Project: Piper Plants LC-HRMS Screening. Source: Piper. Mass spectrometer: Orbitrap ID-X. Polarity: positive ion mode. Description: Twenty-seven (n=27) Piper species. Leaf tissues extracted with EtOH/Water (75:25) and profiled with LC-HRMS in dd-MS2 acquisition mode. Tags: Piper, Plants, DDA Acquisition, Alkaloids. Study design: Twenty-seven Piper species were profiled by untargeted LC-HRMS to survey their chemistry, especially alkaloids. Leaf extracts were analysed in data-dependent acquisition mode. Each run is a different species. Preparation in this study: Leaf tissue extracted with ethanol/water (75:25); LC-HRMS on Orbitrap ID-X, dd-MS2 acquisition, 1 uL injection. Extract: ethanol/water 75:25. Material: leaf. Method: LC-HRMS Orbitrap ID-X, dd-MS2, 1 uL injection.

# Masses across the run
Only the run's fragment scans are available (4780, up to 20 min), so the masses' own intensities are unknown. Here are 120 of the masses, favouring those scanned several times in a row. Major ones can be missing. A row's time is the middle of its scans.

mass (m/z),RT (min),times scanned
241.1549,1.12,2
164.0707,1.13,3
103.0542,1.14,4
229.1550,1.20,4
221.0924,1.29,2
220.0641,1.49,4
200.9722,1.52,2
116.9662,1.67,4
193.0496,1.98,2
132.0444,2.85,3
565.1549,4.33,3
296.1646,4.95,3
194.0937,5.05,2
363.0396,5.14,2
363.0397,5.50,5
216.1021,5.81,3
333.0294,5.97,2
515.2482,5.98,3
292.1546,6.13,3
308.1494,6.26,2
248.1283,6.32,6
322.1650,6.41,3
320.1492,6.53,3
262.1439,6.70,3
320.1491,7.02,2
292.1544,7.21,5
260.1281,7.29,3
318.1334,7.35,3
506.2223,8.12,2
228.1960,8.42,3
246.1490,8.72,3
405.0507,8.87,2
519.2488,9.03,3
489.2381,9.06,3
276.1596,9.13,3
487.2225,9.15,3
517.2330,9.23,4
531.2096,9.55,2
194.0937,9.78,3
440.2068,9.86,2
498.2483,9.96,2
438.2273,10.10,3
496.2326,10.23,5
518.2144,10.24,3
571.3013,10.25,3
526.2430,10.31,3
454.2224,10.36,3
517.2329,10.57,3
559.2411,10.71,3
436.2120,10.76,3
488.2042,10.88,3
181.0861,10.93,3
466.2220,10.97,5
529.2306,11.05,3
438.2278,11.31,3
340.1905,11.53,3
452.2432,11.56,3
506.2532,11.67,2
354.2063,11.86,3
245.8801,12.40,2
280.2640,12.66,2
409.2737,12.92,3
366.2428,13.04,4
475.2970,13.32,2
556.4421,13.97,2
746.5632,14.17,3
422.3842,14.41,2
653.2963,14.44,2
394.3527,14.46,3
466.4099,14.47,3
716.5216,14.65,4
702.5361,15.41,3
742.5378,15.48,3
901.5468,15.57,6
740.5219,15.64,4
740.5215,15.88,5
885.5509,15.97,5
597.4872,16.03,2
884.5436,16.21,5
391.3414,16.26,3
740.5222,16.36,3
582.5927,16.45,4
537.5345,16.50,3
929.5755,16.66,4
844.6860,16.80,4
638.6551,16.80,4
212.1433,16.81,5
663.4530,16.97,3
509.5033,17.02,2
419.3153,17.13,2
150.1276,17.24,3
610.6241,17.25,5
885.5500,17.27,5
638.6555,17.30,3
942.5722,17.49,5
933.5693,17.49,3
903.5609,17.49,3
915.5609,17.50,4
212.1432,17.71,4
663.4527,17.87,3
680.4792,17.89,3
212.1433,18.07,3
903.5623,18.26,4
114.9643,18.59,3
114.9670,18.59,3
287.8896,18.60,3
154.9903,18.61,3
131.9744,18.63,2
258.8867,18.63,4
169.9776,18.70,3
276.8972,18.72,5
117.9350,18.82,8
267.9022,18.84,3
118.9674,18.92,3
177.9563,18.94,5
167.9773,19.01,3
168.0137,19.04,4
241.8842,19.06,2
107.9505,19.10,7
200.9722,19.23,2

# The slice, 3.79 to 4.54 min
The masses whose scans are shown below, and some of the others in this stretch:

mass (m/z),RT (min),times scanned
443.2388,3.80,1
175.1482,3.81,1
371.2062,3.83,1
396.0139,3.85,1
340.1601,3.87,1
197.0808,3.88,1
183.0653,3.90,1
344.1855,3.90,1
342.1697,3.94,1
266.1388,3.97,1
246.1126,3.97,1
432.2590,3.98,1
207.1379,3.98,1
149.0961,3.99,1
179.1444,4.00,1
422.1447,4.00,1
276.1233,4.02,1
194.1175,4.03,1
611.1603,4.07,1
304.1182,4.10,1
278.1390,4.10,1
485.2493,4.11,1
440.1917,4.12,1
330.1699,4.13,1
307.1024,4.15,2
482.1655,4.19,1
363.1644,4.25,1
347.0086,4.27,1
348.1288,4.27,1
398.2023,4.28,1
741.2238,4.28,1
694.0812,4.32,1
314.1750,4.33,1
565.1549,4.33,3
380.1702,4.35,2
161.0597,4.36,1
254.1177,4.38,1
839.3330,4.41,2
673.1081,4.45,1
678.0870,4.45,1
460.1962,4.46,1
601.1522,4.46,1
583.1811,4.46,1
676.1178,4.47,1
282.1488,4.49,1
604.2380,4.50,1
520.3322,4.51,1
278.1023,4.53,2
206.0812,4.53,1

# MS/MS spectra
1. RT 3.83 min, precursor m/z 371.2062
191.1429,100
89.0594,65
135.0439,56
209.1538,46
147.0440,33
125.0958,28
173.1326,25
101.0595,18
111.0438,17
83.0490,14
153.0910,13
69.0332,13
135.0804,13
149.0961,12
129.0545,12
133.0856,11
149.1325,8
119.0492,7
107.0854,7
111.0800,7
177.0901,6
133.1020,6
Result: Ion formula C19H31O7+; adduct and structure open.
Fragment ions:
- 69.0332 = C4H5O+
- 83.0490 = C5H7O+
- 89.0594 = C4H9O2+
- 101.0595 = C5H9O2+
- 107.0854 = C8H11+
- 111.0438 = C6H7O2+
- 111.0800 = C7H11O+
- 119.0492 = C8H7O+
- 125.0958 = C8H13O+
- 129.0545 = C6H9O3+
- 133.0856 = C6H13O3+
- 135.0439 = C8H7O2+
- 135.0804 = C9H11O+
- 147.0440 = C9H7O2+
- 149.0961 = C10H13O+
- 149.1325 = C11H17+
- 153.0910 = C9H13O2+
- 173.1326 = C13H17+
- 177.0901 = C11H13O2+
- 191.1429 = C13H19O+
- 209.1538 = C13H21O2+

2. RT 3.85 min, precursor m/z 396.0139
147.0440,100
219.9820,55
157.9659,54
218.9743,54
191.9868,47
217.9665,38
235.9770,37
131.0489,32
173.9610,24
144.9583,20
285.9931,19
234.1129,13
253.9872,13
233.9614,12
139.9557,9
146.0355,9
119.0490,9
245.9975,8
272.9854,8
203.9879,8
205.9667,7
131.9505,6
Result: Precursor loses C6H10O5 to 233.9614, C6H8O6 to 219.9820.

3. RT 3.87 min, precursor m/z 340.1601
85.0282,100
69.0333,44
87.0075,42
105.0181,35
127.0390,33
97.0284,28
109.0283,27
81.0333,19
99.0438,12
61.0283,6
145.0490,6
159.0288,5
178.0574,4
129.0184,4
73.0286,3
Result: Ion formula C13H26NO9+; adduct and structure open.
Fragment ions:
- 61.0283 = C2H5O2+
- 69.0333 = C4H5O+
- 81.0333 = C5H5O+
- 85.0282 = C4H5O2+
- 87.0075 = C3H3O3+
- 97.0284 = C5H5O2+
- 99.0438 = C5H7O2+
- 105.0181 = C3H5O4+
- 109.0283 = C6H5O2+
- 127.0390 = C6H7O3+
- 145.0490 = C6H9O4+
- 159.0288 = C6H7O5+

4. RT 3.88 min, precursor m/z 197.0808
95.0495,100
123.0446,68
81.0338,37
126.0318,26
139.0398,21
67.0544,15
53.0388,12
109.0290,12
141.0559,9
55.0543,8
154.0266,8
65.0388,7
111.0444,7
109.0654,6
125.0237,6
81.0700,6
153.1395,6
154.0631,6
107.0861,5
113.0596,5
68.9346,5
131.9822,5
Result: Ion formula C10H13O4+; adduct and structure open.
Fragment ions:
- 53.0388 = C4H5+
- 55.0543 = C4H7+
- 65.0388 = C5H5+
- 67.0544 = C5H7+
- 81.0338 = C5H5O+
- 81.0700 = C6H9+
- 95.0495 = C6H7O+
- 107.0861 = C8H11+ (C2H2O4 lost)
- 109.0290 = C6H5O2+ (C4H8O2 lost)
- 109.0654 = C7H9O+ (C3H4O3 lost)
- 111.0444 = C6H7O2+ (C4H6O2 lost)
- 113.0596 = C6H9O2+ (C4H4O2 lost)
- 123.0446 = C7H7O2+ (C3H6O2 lost)
- 125.0237 = C6H5O3+ (C4H8O lost)
- 126.0318 = C6H6O3+•

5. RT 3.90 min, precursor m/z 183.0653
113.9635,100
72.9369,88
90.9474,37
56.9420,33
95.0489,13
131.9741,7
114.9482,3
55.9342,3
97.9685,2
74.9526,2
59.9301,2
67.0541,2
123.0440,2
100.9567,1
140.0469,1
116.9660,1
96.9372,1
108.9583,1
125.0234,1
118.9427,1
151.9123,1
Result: Ion formula C9H11O4+; adduct and structure open. Some main peaks are unassigned, so the spectrum may be mixed.

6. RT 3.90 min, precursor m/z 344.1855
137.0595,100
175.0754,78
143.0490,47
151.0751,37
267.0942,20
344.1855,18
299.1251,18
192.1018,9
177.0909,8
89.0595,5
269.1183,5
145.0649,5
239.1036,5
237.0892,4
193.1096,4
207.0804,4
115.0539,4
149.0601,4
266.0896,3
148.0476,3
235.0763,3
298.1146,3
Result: Likely formula C20H26NO4 ([M]+, ion C20H26NO4+). Class: Isoquinolines and derivatives.
Fragment ions:
- 137.0595 = C8H9O2+
- 143.0490 = C10H7O+
- 145.0649 = C10H9O+
- 151.0751 = C9H11O2+
- 175.0754 = C11H11O2+
- 177.0909 = C11H13O2+
- 192.1018 = C11H14NO2+
- 344.1855 = precursor
Structure candidates for C20H26NO4 [M]+, most likely first:
- 0.06 COc1cc(CC2c3cc(O)c(OC)cc3CC[N+]2(C)C)ccc1O
- 0.05 Tembetarine, COc1ccc(CC2c3cc(O)c(OC)cc3CC[N+]2(C)C)cc1O
- 0.04 COc1ccc(CC2c3cc(OC)c(O)cc3CC[N+]2(C)C)cc1O
- 0.85 other

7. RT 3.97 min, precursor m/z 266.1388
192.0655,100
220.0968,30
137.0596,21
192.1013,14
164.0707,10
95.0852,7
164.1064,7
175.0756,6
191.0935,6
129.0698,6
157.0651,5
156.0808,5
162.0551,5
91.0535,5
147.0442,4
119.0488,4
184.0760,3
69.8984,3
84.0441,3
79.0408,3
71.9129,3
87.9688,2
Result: Ion formula C14H20NO4+; adduct and structure open.
Fragment ions:
- 91.0535 = C7H7+
- 95.0852 = C7H11+
- 129.0698 = C10H9+
- 137.0596 = C8H9O2+
- 147.0442 = C9H7O2+
- 156.0808 = C11H10N+
- 157.0651 = C11H9O+
- 162.0551 = C9H8NO2+
- 164.0707 = C9H10NO2+
- 164.1064 = C10H14NO+
- 175.0756 = C11H11O2+ (C3H9NO2 lost)
- 192.0655 = C10H10NO3+ (C4H10O lost)
- 192.1013 = C11H14NO2+ (C3H6O2 lost)
- 220.0968 = C12H14NO3+ (C2H6O lost)

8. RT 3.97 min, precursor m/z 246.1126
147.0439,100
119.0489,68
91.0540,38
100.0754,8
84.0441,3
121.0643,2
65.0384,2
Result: Ion formula C14H16NO3+; adduct and structure open.
Fragment ions:
- 91.0540 = C7H7+
- 100.0754 = C5H10NO+
- 119.0489 = C8H7O+
- 147.0439 = C9H7O2+ (C5H9NO lost)

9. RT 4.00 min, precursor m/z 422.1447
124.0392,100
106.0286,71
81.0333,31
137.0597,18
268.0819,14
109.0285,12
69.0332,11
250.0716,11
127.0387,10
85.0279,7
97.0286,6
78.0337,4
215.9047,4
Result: Ion formula C20H24NO9+; adduct and structure open. Class: Organooxygen compounds.
Fragment ions:
- 69.0332 = C4H5O+
- 78.0337 = C5H4N+
- 81.0333 = C5H5O+
- 85.0279 = C4H5O2+
- 97.0286 = C5H5O2+
- 106.0286 = C6H4NO+
- 109.0285 = C6H5O2+
- 124.0392 = C6H6NO2+
- 127.0387 = C6H7O3+
- 137.0597 = C8H9O2+
- 268.0819 = C12H14NO6+

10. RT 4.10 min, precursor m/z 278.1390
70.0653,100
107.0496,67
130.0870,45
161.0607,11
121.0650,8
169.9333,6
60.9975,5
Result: Likely formula C15H19NO4 ([M+H]+, ion C15H20NO4+).
Fragment ions:
- 70.0653 = C4H8N+
- 107.0496 = C7H7O+
- 121.0650 = C8H9O+
Structure candidates for C15H19NO4 [M+H]+, most likely first:
- 0.11 CC(=O)OC1CCN(C(=O)CCc2ccc(O)cc2)C1 (in silico)
- 0.89 other

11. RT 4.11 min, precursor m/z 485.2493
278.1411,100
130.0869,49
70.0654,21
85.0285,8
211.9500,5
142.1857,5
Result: By mass alone: 85.0285 C4H5O2+, 70.0654 C4H8N+. Commonly read as 70.0654 (proline immonium), though other structures fit.

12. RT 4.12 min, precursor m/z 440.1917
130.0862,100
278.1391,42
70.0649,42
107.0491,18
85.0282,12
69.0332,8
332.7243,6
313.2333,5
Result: Best ion formula, uncertain: C21H30NO9+.
Fragment ions:
- 69.0332 = C4H5O+
- 70.0649 = C4H8N+
- 85.0282 = C4H5O2+
- 107.0491 = C7H7O+
- 130.0862 = C6H12NO2+
- 278.1391 = C15H20NO4+

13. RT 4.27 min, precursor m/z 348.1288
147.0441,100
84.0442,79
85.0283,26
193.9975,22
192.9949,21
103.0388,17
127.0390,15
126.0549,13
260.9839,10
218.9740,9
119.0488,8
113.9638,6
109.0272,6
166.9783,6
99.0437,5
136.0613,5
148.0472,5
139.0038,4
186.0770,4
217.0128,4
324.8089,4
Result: Best ion formula, uncertain: C14H22NO9+.
Fragment ions:
- 84.0442 = C4H6NO+
- 85.0283 = C4H5O2+
- 99.0437 = C5H7O2+
- 103.0388 = C4H7O3+
- 119.0488 = C8H7O+
- 126.0549 = C6H8NO2+
- 127.0390 = C6H7O3+
- 147.0441 = C9H7O2+

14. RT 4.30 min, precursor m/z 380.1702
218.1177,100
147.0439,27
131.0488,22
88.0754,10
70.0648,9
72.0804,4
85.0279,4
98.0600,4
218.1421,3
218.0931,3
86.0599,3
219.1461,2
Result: Ion formula C19H26NO7+; adduct and structure open.
Fragment ions:
- 70.0648 = C4H8N+
- 72.0804 = C4H10N+
- 85.0279 = C4H5O2+
- 88.0754 = C4H10NO+
- 131.0488 = C9H7O+
- 147.0439 = C9H7O2+
- 218.1177 = C13H16NO2+

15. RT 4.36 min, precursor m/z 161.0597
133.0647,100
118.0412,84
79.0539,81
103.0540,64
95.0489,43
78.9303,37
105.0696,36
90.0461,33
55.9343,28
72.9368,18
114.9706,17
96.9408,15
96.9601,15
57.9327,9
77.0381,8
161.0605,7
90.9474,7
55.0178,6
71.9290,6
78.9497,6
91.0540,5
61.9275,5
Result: Ion formula C10H9O2+; adduct and structure open. Class: Cinnamic acids and derivatives. May be an in-source fragment.
Fragment ions:
- 55.0178 = C3H3O+
- 77.0381 = C6H5+ (C4H4O2 lost)
- 79.0539 = C6H7+ (C4H2O2 lost)
- 90.0461 = C7H6+•
- 91.0540 = C7H7+ (C3H2O2 lost)
- 95.0489 = C6H7O+ (C4H2O lost)
- 103.0540 = C8H7+ (C2H2O2 lost)
- 105.0696 = C8H9+ (C2O2 lost)
- 118.0412 = C8H6O+•
- 133.0647 = C9H9O+ (CO lost)
- 161.0605 = precursor

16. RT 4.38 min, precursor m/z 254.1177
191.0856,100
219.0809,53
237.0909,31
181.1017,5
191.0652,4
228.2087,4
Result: Ion formula C16H16NO2+; adduct and structure open.
Fragment ions:
- 181.1017 = C14H13+ (C2H3NO2 lost)
- 191.0856 = C15H11+ (CH5NO2 lost)
- 219.0809 = C16H11O+ (H2O + NH3 lost)
- 237.0909 = C16H13O2+ (NH3 lost)

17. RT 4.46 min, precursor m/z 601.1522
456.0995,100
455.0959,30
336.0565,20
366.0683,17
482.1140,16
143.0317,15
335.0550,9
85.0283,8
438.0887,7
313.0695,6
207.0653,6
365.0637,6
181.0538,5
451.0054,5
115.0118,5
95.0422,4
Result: Ion formula C27H30NaO14+; adduct and structure open. A better scan would help confirm this.

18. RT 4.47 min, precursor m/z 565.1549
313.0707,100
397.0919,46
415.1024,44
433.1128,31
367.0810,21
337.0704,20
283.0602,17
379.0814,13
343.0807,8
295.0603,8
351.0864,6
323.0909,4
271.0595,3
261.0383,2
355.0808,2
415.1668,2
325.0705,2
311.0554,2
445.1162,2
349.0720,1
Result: Likely formula C26H28O14 ([M+H]+, ion C26H29O14+).
Fragment ions:
- 283.0602 = C16H11O5+
- 295.0603 = C17H11O5+
- 313.0707 = C17H13O6+
- 337.0704 = C19H13O6+
- 343.0807 = C18H15O7+
- 351.0864 = C20H15O6+
- 367.0810 = C20H15O7+
- 397.0919 = C21H17O8+
- 415.1024 = C21H19O9+
- 433.1128 = C21H21O10+
Structure candidates for C26H28O14 [M+H]+, most likely first:
- 0.34 O=c1cc(-c2ccc(O)cc2)oc2c(C3OC(CO)C(O)C(O)C3OC3OCC(O)C(O)C3O)c(O)cc(O)c12
- 0.13 Isovitexin 2''-O-arabinoside, O=c1cc(-c2ccc(O)cc2)oc2cc(O)c(C3OC(CO)C(O)C(O)C3OC3OCC(O)C(O)C3O)c(O)c12
- 0.53 other

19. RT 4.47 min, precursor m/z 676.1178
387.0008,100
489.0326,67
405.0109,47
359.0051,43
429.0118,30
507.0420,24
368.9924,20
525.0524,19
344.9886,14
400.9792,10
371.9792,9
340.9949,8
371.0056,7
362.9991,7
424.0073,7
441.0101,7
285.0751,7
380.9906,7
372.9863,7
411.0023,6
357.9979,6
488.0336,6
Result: Tentative formulas, best first: C26H30NO18S+ 0.10; C20H31NNaO23+ 0.09.

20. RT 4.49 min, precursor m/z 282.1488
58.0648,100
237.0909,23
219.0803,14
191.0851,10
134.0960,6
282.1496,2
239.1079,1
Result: Likely formula C18H20NO2 ([M]+, ion C18H20NO2+).
Fragment ions:
- 58.0648 = C3H8N+
- 134.0960 = C9H12N+
- 191.0851 = C15H11+ (C3H9NO2 lost)
- 219.0803 = C16H11O+
- 237.0909 = C16H13O2+ (C2H7N lost)
- 282.1496 = precursor
Structure candidates for C18H20NO2 [M]+, most likely first:
- 0.27 C[N+]1(C)CCc2cccc3c2C1Cc1ccc(O)c(O)c1-3
- 0.05 C[N+]1(C)CCc2cc(O)c(O)c3c2C1Cc1ccccc1-3 (in silico)
- 0.68 other

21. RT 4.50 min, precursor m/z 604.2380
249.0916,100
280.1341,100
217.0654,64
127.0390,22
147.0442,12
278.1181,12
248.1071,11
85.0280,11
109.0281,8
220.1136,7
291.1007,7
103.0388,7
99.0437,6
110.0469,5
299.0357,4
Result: By mass alone: 127.0390 C6H7O3+, 109.0281 C6H5O2+, 103.0388 C4H7O3+, 99.0437 C5H7O2+, 85.0280 C4H5O2+.

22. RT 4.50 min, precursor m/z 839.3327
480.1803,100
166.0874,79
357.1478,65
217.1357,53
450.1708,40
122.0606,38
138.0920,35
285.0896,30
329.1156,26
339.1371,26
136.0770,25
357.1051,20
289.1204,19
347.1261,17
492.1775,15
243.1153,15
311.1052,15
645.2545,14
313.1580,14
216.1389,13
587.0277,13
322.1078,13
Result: Likely formula C41H50N4O15 ([M+H]+, ion C41H51N4O15+).
Fragment ions:
- 122.0606 = C7H8NO+
- 138.0920 = C8H12NO+
- 285.0896 = C20H13O2+
- 289.1204 = C18H15N3O+•
- 311.1052 = C22H15O2+
- 313.1580 = C23H21O+
- 329.1156 = C22H17O3+
- 339.1371 = C24H19O2+
- 347.1261 = C22H19O4+
- 357.1051 = C15H19NO9+•
- 357.1478 = C24H21O3+
- 450.1708 = C17H28N3O11+
Structure candidates for C41H50N4O15 [M+H]+, most likely first:
- 0.11 Ep-PxB-2, COC(=O)C1C(=O)c2c([nH]c(Cc3[nH]c(C=O)c(C)c3CCOC3OC(CO)C(O)C(O)C3O)c2C)C1c1[nH]c(C=C2NC(=O)C(C(O)CO)=C2C)c(C)c1CCC(=O)O
- 0.89 other

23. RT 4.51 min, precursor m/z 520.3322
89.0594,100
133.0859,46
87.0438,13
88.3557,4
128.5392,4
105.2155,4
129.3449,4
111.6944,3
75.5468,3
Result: undecaethylene glycol, OCCOCCOCCOCCOCCOCCOCCOCCOCCOCCOCCO; C22H46O12, [M+NH4]+. No standard was run. Class: Organooxygen compounds.
Fragment ions:
- 87.0438 = C4H7O2+
- 89.0594 = C4H9O2+ from *CCOCCO
- 133.0859 = C6H13O3+ from *CCOCCOCCO
Structure candidates for C22H46O12 [M+NH4]+, most likely first:
- 0.95 undecaethylene glycol, OCCOCCOCCOCCOCCOCCOCCOCCOCCOCCOCCO
- 0.05 other

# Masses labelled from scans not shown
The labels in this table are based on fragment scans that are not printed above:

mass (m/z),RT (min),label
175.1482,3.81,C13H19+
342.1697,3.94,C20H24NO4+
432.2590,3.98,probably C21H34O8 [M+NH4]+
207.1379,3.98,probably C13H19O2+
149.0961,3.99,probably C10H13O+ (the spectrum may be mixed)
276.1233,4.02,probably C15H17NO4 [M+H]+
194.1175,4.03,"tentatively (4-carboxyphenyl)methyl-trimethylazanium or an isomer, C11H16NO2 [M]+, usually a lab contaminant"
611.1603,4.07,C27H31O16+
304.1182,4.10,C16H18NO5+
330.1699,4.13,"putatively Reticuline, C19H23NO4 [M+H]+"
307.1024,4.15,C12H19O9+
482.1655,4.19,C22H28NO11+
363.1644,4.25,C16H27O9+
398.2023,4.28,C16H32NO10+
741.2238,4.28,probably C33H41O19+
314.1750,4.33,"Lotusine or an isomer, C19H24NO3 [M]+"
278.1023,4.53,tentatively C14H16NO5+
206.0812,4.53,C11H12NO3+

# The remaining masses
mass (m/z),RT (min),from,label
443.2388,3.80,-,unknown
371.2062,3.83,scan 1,C19H31O7+
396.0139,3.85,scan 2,unknown
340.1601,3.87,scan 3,C13H26NO9+
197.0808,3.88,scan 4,C10H13O4+
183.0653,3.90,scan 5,probably C9H11O4+ (the spectrum may be mixed)
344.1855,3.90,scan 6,probably C20H26NO4 [M]+
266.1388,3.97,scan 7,C14H20NO4+
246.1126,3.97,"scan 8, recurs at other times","C14H16NO3+ (perhaps background, or a peak's tail)"
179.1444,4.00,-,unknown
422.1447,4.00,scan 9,C20H24NO9+
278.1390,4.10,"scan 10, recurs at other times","probably C15H19NO4 [M+H]+ (perhaps background, or a peak's tail)"
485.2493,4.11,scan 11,unknown
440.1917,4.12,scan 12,tentatively C21H30NO9+
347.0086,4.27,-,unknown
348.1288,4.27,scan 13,tentatively C14H22NO9+
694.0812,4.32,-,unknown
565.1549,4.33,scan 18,probably C26H28O14 [M+H]+
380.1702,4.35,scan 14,C19H26NO7+
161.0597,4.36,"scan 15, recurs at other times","C10H9O2+ (perhaps background, or a peak's tail)"
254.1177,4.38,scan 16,C16H16NO2+
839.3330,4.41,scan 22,probably C41H50N4O15 [M+H]+
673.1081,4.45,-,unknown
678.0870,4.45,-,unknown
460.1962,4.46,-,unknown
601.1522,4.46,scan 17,probably C27H30NaO14+
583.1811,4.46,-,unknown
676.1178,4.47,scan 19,unknown
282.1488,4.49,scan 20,probably C18H20NO2 [M]+
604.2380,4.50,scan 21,unknown
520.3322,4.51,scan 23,"undecaethylene glycol, C22H46O12 [M+NH4]+, usually a lab contaminant"